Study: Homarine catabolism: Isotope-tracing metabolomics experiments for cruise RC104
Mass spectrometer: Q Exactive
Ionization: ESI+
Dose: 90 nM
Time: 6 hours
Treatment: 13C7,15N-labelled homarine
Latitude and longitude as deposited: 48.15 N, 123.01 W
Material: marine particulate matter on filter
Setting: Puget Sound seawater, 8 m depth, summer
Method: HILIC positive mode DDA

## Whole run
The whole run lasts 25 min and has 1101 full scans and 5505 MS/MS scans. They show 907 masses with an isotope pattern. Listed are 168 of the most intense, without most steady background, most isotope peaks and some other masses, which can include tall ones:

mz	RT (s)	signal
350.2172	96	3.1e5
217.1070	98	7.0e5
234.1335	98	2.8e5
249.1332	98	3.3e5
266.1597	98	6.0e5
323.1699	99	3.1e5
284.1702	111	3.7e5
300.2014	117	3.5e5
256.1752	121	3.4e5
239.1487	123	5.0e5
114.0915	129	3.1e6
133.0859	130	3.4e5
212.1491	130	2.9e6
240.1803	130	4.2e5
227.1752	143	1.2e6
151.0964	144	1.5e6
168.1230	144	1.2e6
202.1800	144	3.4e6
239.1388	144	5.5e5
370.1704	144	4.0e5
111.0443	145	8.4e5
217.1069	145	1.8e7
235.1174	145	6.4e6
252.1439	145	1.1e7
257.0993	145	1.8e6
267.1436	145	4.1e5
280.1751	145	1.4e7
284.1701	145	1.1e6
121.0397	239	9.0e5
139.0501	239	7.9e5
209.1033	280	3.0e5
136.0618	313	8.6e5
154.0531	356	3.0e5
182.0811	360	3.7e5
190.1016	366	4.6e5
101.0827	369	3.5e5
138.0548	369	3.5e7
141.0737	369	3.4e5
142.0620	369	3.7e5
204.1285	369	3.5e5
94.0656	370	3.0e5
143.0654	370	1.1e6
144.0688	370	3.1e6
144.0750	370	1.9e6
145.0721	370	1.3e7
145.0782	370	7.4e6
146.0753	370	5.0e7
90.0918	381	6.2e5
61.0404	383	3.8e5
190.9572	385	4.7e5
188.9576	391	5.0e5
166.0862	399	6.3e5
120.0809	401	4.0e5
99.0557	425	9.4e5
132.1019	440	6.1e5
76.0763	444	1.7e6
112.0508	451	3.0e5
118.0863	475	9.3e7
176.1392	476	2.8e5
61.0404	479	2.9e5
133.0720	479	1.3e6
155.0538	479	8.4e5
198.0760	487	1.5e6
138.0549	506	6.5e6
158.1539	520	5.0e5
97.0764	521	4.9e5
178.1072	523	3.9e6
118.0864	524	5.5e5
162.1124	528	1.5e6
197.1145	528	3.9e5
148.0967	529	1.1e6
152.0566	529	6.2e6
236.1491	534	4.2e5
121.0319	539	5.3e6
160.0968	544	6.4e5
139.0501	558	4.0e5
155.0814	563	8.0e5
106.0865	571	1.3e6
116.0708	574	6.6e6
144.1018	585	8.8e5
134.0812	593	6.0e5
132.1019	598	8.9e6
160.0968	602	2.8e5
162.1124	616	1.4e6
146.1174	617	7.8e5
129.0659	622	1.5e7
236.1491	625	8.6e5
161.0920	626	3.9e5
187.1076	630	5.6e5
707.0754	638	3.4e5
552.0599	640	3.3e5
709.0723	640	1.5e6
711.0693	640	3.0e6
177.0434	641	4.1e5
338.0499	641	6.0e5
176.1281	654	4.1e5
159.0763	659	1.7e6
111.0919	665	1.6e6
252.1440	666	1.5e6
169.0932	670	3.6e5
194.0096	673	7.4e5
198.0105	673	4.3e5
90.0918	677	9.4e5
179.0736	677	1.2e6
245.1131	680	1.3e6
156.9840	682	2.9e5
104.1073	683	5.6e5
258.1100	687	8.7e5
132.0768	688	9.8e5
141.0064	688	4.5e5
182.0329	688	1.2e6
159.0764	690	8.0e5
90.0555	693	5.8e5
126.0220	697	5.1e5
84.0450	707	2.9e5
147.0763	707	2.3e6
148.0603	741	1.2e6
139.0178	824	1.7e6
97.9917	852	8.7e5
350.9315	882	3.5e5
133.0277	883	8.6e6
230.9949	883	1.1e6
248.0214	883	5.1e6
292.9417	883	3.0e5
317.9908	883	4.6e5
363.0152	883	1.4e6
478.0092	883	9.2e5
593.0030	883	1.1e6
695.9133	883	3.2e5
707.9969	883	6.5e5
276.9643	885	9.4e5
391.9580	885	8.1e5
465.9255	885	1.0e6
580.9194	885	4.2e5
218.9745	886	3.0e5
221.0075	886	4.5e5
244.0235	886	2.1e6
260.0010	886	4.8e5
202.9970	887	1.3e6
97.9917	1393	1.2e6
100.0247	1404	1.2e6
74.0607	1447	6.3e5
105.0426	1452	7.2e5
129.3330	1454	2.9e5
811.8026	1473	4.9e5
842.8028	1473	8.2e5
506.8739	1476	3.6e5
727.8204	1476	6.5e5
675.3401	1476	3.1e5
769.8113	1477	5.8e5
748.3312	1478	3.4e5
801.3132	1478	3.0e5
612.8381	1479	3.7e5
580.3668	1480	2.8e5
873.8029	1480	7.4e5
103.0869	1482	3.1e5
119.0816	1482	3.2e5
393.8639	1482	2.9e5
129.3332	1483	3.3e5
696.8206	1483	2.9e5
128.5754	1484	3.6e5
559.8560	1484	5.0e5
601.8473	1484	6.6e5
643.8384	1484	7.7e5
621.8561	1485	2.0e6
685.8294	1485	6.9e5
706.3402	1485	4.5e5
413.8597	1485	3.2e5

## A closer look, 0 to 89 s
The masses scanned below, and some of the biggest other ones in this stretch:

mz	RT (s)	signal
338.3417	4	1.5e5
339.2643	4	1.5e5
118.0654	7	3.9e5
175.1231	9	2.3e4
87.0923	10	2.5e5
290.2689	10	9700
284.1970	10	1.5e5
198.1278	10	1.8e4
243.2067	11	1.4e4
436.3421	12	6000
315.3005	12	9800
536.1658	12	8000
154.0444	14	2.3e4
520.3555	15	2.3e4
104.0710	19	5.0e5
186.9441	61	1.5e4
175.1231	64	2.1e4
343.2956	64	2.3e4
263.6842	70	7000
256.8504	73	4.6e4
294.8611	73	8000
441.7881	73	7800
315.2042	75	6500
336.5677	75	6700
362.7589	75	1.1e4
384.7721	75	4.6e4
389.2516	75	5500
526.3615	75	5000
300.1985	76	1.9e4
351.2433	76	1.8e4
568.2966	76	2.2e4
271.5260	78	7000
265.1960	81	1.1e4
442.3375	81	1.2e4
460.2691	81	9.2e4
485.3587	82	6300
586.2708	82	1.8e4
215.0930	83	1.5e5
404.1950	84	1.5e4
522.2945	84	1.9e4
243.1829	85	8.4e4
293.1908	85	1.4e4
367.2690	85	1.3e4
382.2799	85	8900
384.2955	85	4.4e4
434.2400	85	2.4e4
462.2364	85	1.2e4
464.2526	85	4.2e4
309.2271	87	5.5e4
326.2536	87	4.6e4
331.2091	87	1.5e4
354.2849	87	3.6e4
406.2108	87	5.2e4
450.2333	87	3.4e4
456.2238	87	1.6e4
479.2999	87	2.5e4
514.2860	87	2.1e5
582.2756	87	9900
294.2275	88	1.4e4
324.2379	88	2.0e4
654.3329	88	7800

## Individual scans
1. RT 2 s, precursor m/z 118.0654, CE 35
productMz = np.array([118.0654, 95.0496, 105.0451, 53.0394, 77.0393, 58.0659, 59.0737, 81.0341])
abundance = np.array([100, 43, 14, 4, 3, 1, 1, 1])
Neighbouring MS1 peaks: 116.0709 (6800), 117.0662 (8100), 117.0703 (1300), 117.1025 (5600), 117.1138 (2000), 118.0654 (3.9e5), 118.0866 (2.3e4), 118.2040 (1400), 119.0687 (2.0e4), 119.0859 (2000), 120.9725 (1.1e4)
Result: Best ion formula, uncertain: C8H8N+.

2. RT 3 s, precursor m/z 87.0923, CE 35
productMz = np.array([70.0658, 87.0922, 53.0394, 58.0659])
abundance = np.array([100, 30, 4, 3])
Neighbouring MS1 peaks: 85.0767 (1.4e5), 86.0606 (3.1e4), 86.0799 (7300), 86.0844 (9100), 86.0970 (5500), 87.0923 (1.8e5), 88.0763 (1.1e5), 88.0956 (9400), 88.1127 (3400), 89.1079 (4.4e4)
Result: C4H11N2+; most likely C4H10N2 as [M+H]+. No structure assigned.
Possible structures for C4H10N2 [M+H]+ (probability): 2-methylprop-1-ene-1,1-diamine, CC(C)=C(N)N 0.11 | 1-imino-2-methylpropan-2-amine, CC(C)(N)C=N 0.04 | but-3-ene-1,1-diamine, C=CCC(N)N 0.04 | 2-(methylideneamino)propan-2-amine, C=NC(C)(C)N 0.04 | pyrrolidin-3-amine, NC1CCNC1 0.03 | not listed 0.74
Peak formulas, by exact mass: 87.0922: precursor | 70.0658: C4H8N+

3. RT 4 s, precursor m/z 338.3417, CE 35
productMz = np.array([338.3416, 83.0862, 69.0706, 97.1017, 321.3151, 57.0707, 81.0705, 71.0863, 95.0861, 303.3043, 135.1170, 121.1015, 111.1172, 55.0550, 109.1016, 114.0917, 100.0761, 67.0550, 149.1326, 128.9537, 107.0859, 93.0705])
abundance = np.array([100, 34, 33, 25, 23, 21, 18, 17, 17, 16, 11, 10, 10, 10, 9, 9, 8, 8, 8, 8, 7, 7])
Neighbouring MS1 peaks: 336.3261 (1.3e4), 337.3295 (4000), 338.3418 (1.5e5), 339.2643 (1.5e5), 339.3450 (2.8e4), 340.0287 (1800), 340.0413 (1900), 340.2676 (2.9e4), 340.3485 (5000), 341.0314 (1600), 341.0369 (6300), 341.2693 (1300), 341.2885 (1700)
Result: C22H44NO+; most likely C22H43NO as [M+H]+. No structure assigned. Class: Fatty Acyls.
Peak formulas, by exact mass: 338.3416: precursor | 321.3151: C22H41O+ | 149.1326: C11H17+ | 135.1170: C10H15+ | 121.1015: C9H13+ | 114.0917: C6H12NO+ | 111.1172: C8H15+ | 109.1016: C8H13+ | 107.0859: C8H11+ | 100.0761: C5H10NO+ | 97.1017: C7H13+ | 95.0861: C7H11+ | 93.0705: C7H9+ | 83.0862: C6H11+ | 81.0705: C6H9+ | 71.0863: C5H11+ | 69.0706: C5H9+ | 67.0550: C5H7+ | 57.0707: C4H9+ | 55.0550: C4H7+

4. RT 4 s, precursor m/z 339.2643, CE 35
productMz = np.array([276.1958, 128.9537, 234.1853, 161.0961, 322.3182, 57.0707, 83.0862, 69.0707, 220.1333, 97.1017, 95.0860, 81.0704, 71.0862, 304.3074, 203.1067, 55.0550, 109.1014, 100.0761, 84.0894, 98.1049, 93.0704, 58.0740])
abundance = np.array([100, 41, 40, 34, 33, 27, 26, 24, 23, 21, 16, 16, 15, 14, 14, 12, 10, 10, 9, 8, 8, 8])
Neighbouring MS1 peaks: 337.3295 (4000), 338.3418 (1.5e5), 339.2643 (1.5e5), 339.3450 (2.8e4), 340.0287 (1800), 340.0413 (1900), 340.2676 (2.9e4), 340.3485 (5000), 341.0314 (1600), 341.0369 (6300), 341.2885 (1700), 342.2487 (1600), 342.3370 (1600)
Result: Low-mass fragments fit 161.0961 C11H13O+, 109.1014 C8H13+, 100.0761 C5H10NO+, 97.1017 C7H13+, 95.0860 C7H11+, 93.0704 C7H9+, 83.0862 C6H11+, 81.0704 C6H9+, 71.0862 C5H11+. Formula: undetermined. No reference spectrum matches.

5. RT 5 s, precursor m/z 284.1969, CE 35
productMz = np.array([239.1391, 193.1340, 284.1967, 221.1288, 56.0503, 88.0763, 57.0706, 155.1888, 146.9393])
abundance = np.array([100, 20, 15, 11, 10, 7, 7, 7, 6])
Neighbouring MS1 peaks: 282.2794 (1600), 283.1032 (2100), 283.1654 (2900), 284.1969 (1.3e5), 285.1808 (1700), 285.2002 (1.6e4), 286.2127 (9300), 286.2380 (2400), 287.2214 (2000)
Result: Best ion formula, uncertain: C14H26N3O3+. This scan alone may not settle the call.
Peak formulas, by exact mass: 284.1967: precursor | 239.1391: C12H19N2O3+ | 221.1288: C12H17N2O2+ | 193.1340: C11H17N2O+ | 88.0763: C4H10NO+ | 57.0706: C4H9+ | 56.0503: C3H6N+

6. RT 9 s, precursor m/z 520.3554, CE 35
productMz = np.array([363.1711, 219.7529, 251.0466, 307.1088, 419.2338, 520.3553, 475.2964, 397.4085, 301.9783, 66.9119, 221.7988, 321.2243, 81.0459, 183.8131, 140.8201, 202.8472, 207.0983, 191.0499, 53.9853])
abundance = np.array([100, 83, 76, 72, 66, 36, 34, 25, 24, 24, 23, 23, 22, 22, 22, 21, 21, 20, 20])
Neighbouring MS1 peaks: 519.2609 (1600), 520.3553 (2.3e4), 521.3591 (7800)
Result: Best ion formula, uncertain: C30H51NO4P+. This scan alone may not settle the call.

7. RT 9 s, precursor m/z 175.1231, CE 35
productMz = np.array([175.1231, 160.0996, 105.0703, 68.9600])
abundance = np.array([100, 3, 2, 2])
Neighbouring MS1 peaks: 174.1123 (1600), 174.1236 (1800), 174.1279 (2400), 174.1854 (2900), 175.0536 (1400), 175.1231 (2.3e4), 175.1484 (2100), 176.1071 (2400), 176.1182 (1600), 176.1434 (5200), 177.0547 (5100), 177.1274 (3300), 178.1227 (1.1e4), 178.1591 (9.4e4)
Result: Composition C11H15N2+; not identified further.
Peak formulas, by exact mass: 175.1231: precursor | 160.0996: C10H12N2+• | 105.0703: C8H9+

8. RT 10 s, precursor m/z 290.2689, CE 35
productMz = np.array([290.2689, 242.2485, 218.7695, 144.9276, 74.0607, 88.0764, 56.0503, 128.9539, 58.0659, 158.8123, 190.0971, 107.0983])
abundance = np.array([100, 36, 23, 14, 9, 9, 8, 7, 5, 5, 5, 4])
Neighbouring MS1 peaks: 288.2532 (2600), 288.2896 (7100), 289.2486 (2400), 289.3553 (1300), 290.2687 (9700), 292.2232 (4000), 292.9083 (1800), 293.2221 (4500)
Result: Best ion formula, uncertain: C16H36NO3+.
Peak formulas, by exact mass: 290.2689: precursor | 242.2485: C15H32NO+ | 88.0764: C4H10NO+ | 74.0607: C3H8NO+ | 58.0659: C3H8N+ | 56.0503: C3H6N+

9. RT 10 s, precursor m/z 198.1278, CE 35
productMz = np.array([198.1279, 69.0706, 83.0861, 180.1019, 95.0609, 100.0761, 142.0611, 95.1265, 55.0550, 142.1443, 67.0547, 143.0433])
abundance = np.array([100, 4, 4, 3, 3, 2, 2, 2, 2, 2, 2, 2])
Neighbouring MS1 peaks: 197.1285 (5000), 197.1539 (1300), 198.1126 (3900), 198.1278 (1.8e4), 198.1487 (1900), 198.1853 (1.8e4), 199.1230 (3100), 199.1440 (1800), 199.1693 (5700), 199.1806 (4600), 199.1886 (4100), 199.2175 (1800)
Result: Best ion formula, uncertain: C14H16N+. The spectrum may be mixed.

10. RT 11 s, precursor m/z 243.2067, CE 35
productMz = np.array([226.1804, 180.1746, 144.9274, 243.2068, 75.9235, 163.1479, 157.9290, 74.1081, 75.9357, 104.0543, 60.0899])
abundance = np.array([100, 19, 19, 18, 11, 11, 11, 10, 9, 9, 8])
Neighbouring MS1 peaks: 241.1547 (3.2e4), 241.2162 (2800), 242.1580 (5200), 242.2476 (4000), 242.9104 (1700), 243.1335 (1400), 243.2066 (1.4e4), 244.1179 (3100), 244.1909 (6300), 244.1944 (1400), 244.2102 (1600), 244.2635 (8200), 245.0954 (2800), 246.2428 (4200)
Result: Composition C13H27N2O2+; not identified further. This scan alone may not settle the call.
Peak formulas, by exact mass: 243.2068: precursor | 226.1804: C13H24NO2+ | 180.1746: C12H22N+ | 163.1479: C12H19+

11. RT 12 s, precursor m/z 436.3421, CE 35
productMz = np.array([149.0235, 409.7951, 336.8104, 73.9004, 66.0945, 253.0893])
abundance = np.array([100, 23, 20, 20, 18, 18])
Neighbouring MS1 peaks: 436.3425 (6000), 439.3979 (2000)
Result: Best ion formula, uncertain: C26H46NO4+. Class: Benzene and substituted derivatives.
Peak formulas, by exact mass: 149.0235: C8H5O3+

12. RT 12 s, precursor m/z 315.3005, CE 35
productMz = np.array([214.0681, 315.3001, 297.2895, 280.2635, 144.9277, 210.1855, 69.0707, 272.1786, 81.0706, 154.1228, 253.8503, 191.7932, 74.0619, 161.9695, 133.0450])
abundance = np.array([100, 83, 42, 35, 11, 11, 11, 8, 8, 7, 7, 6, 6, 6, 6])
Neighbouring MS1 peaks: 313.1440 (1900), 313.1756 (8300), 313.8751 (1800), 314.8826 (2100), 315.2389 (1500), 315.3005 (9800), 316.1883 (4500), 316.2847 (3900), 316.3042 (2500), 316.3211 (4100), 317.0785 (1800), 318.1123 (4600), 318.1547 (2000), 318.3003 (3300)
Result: Best ion formula, uncertain: C18H39N2O2+.

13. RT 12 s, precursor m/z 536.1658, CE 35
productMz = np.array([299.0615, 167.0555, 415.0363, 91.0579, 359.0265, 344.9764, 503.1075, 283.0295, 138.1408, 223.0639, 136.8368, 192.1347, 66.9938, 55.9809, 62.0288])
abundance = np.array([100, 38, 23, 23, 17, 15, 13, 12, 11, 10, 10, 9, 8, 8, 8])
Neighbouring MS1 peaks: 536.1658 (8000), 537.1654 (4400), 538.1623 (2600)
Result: Likely siloxane background ion.

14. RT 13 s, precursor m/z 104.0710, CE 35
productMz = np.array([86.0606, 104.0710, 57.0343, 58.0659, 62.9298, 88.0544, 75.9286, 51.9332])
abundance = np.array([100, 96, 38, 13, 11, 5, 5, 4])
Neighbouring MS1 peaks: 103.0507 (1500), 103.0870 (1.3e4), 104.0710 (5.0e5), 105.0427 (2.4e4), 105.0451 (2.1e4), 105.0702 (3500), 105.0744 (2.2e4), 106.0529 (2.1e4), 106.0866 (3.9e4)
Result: Likely 3-aminoisobutanoic acid, CC(CN)C(=O)O (C4H9NO2, [M+H]+).
Possible structures for C4H9NO2 [M+H]+ (probability): 3-aminoisobutanoic acid, CC(CN)C(=O)O 0.79 | not listed 0.21
Peak formulas, by exact mass: 104.0710: precursor | 86.0606: C4H8NO+ | 58.0659: C3H8N+ | 57.0343: C3H5O+

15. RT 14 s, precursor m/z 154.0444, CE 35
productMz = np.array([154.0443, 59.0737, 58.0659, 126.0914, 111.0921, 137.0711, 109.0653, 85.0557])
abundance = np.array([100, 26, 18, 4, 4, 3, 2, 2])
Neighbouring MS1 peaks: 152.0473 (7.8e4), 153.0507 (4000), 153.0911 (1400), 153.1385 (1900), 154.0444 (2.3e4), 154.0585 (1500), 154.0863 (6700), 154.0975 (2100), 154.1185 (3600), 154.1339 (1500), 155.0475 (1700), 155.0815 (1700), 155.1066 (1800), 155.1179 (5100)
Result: Low-mass fragments fit 109.0653 C7H9O+. Formula: undetermined. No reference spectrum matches.

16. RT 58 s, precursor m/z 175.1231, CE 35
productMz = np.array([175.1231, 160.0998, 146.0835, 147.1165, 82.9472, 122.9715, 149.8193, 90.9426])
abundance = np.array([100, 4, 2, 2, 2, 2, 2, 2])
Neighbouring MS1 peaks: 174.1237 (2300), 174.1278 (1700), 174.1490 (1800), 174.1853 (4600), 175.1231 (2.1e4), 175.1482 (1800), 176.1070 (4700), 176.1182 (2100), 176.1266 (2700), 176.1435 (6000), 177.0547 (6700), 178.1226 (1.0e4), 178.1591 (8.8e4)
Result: Best ion formula, uncertain: C11H15N2+.

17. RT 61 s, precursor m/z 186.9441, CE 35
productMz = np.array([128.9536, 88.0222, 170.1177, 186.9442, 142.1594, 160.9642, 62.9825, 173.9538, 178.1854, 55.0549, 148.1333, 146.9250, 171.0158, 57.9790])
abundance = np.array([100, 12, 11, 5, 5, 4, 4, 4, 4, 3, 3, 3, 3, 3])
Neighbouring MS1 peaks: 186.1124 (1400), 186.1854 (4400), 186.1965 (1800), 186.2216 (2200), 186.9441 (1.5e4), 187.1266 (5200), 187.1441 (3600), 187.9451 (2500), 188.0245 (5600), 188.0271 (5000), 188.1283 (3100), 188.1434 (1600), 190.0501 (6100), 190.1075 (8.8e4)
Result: Likely inorganic or metal-containing ion.

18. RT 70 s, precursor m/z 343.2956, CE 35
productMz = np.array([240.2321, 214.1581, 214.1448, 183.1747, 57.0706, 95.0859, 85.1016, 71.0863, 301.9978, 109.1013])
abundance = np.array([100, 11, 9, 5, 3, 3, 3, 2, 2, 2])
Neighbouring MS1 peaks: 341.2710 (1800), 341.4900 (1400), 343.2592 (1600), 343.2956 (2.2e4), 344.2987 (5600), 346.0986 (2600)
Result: Composition C19H39N2O3+; not identified further. Class: Carboxylic acids and derivatives.
Peak formulas, by exact mass: 240.2321: C15H30NO+ | 214.1448: C11H20NO3+ | 183.1747: C12H23O+

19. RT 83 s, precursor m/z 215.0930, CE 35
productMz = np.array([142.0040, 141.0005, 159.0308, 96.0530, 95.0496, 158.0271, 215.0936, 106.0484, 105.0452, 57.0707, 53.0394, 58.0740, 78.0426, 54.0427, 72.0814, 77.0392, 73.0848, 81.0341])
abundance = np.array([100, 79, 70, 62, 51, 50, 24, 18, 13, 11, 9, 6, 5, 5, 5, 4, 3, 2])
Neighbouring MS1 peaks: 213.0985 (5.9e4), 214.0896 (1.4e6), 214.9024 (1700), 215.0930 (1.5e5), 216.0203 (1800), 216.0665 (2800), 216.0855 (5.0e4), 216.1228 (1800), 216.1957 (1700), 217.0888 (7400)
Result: Losses from the precursor: C4H8 to 159.0308. Low-mass fragments fit 105.0452 C6H5N2+, 95.0496 C6H7O+. Formula: undetermined. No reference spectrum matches.

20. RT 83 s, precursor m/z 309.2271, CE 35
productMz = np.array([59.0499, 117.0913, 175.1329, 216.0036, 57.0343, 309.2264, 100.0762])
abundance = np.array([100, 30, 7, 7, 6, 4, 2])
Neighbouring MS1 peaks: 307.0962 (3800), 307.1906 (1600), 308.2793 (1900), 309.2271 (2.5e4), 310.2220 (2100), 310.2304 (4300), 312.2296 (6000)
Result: C15H33O6+; most likely C15H32O6 as [M+H]+. No structure assigned. Class: Organooxygen compounds.
Possible structures for C15H32O6 [M+H]+ (probability): PPG (5), CC(O)COC(C)COC(C)COC(C)COC(C)CO 0.28 | CC(O)COCC(C)OC(C)COCC(C)OC(C)CO 0.08 | CC(O)COC(C)COCC(C)OCC(C)OCC(C)O 0.04 | OCCCOCCCOCCCOCCCOCCCO 0.03 | not listed 0.57
Peak formulas, by exact mass: 309.2264: precursor | 175.1329: C9H19O3+ | 117.0913: C6H13O2+ | 59.0499: C3H7O+ | 57.0343: C3H5O+

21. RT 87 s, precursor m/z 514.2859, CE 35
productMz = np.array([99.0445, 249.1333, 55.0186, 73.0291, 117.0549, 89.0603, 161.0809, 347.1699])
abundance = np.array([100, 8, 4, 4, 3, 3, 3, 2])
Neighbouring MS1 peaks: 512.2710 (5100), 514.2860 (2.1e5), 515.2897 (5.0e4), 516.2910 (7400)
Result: C22H44NO12+; most likely C22H40O12 as [M+NH4]+. No structure assigned. Class: Carboxylic acids and derivatives.
Possible structures for C22H40O12 [M+NH4]+ (probability): C=CC(=O)OCCOCCOCCOCCOCCOCCOCCOCCOCCC(=O)O 0.06 | O=C1CCOCCOCCOCCOCCOC(=O)CCOCCOCCOCCOCCO1 (in silico) 0.05 | not listed 0.89
Peak formulas, by exact mass: 249.1333: C11H21O6+ | 99.0445: C5H7O2+ | 55.0186: C3H3O+

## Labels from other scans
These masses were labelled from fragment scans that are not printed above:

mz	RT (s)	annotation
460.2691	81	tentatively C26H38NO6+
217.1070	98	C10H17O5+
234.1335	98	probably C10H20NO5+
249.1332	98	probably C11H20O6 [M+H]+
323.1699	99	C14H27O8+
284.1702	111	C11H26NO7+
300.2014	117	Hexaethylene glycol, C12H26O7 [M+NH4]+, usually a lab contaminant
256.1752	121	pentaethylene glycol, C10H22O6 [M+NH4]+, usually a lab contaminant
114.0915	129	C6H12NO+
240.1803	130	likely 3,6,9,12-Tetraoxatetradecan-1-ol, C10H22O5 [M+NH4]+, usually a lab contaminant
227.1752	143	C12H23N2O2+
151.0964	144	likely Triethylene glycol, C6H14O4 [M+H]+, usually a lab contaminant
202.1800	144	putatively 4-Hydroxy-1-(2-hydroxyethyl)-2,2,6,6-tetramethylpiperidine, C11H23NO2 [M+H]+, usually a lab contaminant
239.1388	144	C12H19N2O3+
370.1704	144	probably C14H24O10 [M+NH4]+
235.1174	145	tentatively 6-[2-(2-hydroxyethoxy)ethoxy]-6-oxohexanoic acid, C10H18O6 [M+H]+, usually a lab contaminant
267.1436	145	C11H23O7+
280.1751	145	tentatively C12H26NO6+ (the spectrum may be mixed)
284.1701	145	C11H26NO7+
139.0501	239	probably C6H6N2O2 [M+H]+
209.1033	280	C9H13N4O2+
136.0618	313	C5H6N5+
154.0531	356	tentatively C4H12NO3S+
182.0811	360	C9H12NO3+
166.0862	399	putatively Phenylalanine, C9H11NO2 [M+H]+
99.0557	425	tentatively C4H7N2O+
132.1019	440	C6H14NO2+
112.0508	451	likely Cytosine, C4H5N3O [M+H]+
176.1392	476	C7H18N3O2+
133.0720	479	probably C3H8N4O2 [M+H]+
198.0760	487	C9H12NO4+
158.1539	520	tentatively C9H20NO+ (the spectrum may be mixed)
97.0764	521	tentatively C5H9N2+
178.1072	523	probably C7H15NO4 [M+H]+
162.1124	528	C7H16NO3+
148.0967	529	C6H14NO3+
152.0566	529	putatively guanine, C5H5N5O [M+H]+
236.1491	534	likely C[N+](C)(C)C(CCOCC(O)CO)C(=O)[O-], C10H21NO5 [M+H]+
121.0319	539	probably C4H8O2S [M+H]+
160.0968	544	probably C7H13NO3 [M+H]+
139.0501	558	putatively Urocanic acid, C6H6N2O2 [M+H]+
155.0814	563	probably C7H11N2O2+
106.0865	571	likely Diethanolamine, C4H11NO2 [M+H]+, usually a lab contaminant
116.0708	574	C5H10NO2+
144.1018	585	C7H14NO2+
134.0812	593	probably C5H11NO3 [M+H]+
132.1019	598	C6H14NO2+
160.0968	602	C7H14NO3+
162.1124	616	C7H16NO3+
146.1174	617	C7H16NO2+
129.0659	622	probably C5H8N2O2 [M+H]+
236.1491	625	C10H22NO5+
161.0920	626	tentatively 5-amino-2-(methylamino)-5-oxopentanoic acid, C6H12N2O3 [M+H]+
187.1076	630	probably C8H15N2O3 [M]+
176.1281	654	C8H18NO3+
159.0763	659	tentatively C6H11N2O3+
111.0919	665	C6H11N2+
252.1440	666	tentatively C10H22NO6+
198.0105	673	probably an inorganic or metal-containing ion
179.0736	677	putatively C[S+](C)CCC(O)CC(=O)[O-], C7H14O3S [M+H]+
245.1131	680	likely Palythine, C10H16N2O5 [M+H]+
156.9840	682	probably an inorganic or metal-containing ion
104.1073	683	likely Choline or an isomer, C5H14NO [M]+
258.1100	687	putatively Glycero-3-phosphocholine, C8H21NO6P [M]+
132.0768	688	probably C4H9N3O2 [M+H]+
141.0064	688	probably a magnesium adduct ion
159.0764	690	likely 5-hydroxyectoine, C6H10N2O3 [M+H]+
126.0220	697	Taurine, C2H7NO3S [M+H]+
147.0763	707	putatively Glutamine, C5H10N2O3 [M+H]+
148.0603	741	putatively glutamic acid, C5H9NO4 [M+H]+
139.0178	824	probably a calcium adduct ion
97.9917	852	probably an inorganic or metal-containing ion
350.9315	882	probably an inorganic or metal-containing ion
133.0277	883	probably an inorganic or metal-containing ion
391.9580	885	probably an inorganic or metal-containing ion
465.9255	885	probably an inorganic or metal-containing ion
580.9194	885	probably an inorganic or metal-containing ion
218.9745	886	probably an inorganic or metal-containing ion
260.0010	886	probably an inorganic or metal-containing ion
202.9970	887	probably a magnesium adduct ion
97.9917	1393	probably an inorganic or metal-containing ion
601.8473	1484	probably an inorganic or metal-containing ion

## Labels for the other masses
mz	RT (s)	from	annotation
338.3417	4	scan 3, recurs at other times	probably C22H43NO [M+H]+ (perhaps background, or a peak's tail)
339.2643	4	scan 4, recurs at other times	unlabelled (perhaps background, or a peak's tail)
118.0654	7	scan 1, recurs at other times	tentatively C8H8N+ (perhaps background, or a peak's tail)
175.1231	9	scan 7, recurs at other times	C11H15N2+ (perhaps background, or a peak's tail)
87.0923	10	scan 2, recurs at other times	probably C4H10N2 [M+H]+ (perhaps background, or a peak's tail)
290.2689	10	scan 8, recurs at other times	tentatively C16H36NO3+ (perhaps background, or a peak's tail)
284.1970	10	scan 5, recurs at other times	tentatively C14H26N3O3+ (perhaps background, or a peak's tail)
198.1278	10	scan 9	tentatively C14H16N+ (the spectrum may be mixed)
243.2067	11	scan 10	probably C13H27N2O2+
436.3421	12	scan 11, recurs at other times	tentatively C26H46NO4+ (perhaps background, or a peak's tail)
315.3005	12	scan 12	tentatively C18H39N2O2+
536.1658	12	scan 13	probably a siloxane background ion
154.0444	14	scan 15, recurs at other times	unlabelled (perhaps background, or a peak's tail)
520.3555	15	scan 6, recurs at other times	tentatively C30H51NO4P+ (perhaps background, or a peak's tail)
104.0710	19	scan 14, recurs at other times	likely 3-aminoisobutanoic acid, C4H9NO2 [M+H]+ (perhaps background, or a peak's tail)
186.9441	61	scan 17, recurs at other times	probably an inorganic or metal-containing ion (perhaps background, or a peak's tail)
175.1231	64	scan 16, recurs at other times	tentatively C11H15N2+ (perhaps background, or a peak's tail)
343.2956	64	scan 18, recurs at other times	C19H39N2O3+ (perhaps background, or a peak's tail)
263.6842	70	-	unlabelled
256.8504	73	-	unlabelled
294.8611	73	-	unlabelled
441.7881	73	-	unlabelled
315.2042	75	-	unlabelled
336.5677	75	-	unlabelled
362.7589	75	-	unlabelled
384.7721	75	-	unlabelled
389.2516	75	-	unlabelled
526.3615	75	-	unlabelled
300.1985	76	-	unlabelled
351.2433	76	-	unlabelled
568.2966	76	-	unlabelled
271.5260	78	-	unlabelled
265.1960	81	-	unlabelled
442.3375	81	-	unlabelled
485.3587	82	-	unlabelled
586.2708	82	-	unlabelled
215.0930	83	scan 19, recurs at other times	unlabelled (perhaps background, or a peak's tail)
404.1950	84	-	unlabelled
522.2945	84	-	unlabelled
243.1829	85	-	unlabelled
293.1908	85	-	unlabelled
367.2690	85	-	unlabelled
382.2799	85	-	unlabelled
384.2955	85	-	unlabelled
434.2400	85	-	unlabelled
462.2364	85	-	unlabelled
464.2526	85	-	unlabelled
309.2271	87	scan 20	probably C15H32O6 [M+H]+
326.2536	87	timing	probably [M+NH4]+ of the molecule that gives 309.2271 (C15H32O6)
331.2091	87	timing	probably [M+Na]+ of the molecule that gives 309.2271 (C15H32O6)
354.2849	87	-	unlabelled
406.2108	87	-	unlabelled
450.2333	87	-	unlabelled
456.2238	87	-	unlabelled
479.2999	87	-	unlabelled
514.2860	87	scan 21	probably C22H40O12 [M+NH4]+
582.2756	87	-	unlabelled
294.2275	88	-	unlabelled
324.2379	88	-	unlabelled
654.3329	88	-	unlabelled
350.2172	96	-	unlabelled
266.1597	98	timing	probably [M+NH4]+ of the molecule that gives 249.1332 (C11H20O6)
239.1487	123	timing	probably [M+H]+ of the molecule that gives 256.1752 (pentaethylene glycol), usually a lab contaminant
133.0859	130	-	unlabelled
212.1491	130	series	likely an ethoxylated polymer, one of a series with steps of C2H4O
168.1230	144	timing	probably [M+NH4]+ of the molecule that gives 151.0964 (likely Triethylene glycol), usually a lab contaminant
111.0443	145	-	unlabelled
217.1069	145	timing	probably [M+H-H2O]+ of the molecule that gives 235.1174 (C10H18O6), usually a lab contaminant
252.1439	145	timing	probably [M+NH4]+ of the molecule that gives 235.1174 (C10H18O6), usually a lab contaminant
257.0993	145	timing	probably [M+Na]+ of the molecule that gives 235.1174 (C10H18O6), usually a lab contaminant
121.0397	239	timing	probably [M+H-H2O]+ of the molecule that gives 139.0501 (C6H6N2O2)
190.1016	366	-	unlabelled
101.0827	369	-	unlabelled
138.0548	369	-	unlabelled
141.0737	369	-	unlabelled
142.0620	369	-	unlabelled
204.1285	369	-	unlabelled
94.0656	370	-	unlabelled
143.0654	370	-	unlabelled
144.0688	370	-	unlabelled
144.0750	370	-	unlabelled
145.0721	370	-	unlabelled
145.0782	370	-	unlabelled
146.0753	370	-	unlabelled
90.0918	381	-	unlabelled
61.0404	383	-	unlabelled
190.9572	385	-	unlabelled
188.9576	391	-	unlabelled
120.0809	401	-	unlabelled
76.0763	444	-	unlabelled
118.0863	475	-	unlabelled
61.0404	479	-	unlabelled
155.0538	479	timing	probably [M+Na]+ of the molecule that gives 133.0720 (C3H8N4O2)
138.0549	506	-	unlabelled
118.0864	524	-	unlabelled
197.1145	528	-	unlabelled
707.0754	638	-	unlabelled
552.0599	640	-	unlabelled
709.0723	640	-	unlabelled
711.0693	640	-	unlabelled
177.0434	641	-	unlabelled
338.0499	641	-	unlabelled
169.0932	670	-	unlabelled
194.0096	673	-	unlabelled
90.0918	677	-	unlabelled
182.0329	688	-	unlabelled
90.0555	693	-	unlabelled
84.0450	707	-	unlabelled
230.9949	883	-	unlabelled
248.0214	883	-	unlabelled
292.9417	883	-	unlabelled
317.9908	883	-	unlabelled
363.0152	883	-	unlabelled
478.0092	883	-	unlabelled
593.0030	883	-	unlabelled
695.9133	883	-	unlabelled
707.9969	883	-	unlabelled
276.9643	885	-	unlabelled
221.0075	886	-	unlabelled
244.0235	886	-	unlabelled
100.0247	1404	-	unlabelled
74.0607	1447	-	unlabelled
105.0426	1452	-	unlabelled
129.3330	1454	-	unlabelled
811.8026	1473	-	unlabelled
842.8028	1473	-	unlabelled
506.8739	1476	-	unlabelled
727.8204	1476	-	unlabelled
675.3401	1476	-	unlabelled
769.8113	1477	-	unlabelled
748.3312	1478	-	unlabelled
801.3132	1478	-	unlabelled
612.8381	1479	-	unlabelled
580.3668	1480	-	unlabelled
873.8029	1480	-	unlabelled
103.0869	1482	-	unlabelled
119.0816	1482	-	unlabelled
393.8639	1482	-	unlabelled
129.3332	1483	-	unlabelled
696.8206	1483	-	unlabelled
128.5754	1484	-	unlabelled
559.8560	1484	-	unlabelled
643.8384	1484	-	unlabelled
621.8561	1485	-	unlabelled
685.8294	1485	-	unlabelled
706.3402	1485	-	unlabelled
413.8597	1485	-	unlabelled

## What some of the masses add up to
- At 87 s, 3 masses probably come from one molecule, C15H32O6: 309.2271 [M+H]+, 331.2091 [M+Na]+ and 326.2536 [M+NH4]+.
- At 98 s, 2 masses probably come from one molecule, C11H20O6: 249.1332 [M+H]+ and 266.1597 [M+NH4]+.
- At 121 s, 2 masses probably come from one molecule, pentaethylene glycol (C10H22O6), usually a lab contaminant: 256.1752 [M+NH4]+ and 239.1487 [M+H]+.
- At 144 s, 2 masses probably come from one molecule, likely Triethylene glycol (C6H14O4), usually a lab contaminant: 151.0964 [M+H]+ and 168.1230 [M+NH4]+.
- At 145 s, 4 masses probably come from one molecule, tentatively 6-[2-(2-hydroxyethoxy)ethoxy]-6-oxohexanoic acid (C10H18O6), usually a lab contaminant: 235.1174 [M+H]+, 257.0993 [M+Na]+, 252.1439 [M+NH4]+ and 217.1069 [M+H-H2O]+.
- At 239 s, 2 masses probably come from one molecule, C6H6N2O2: 139.0501 [M+H]+ and 121.0397 [M+H-H2O]+.
- At 479 s, 2 masses probably come from one molecule, C3H8N4O2: 133.0720 [M+H]+ and 155.0538 [M+Na]+.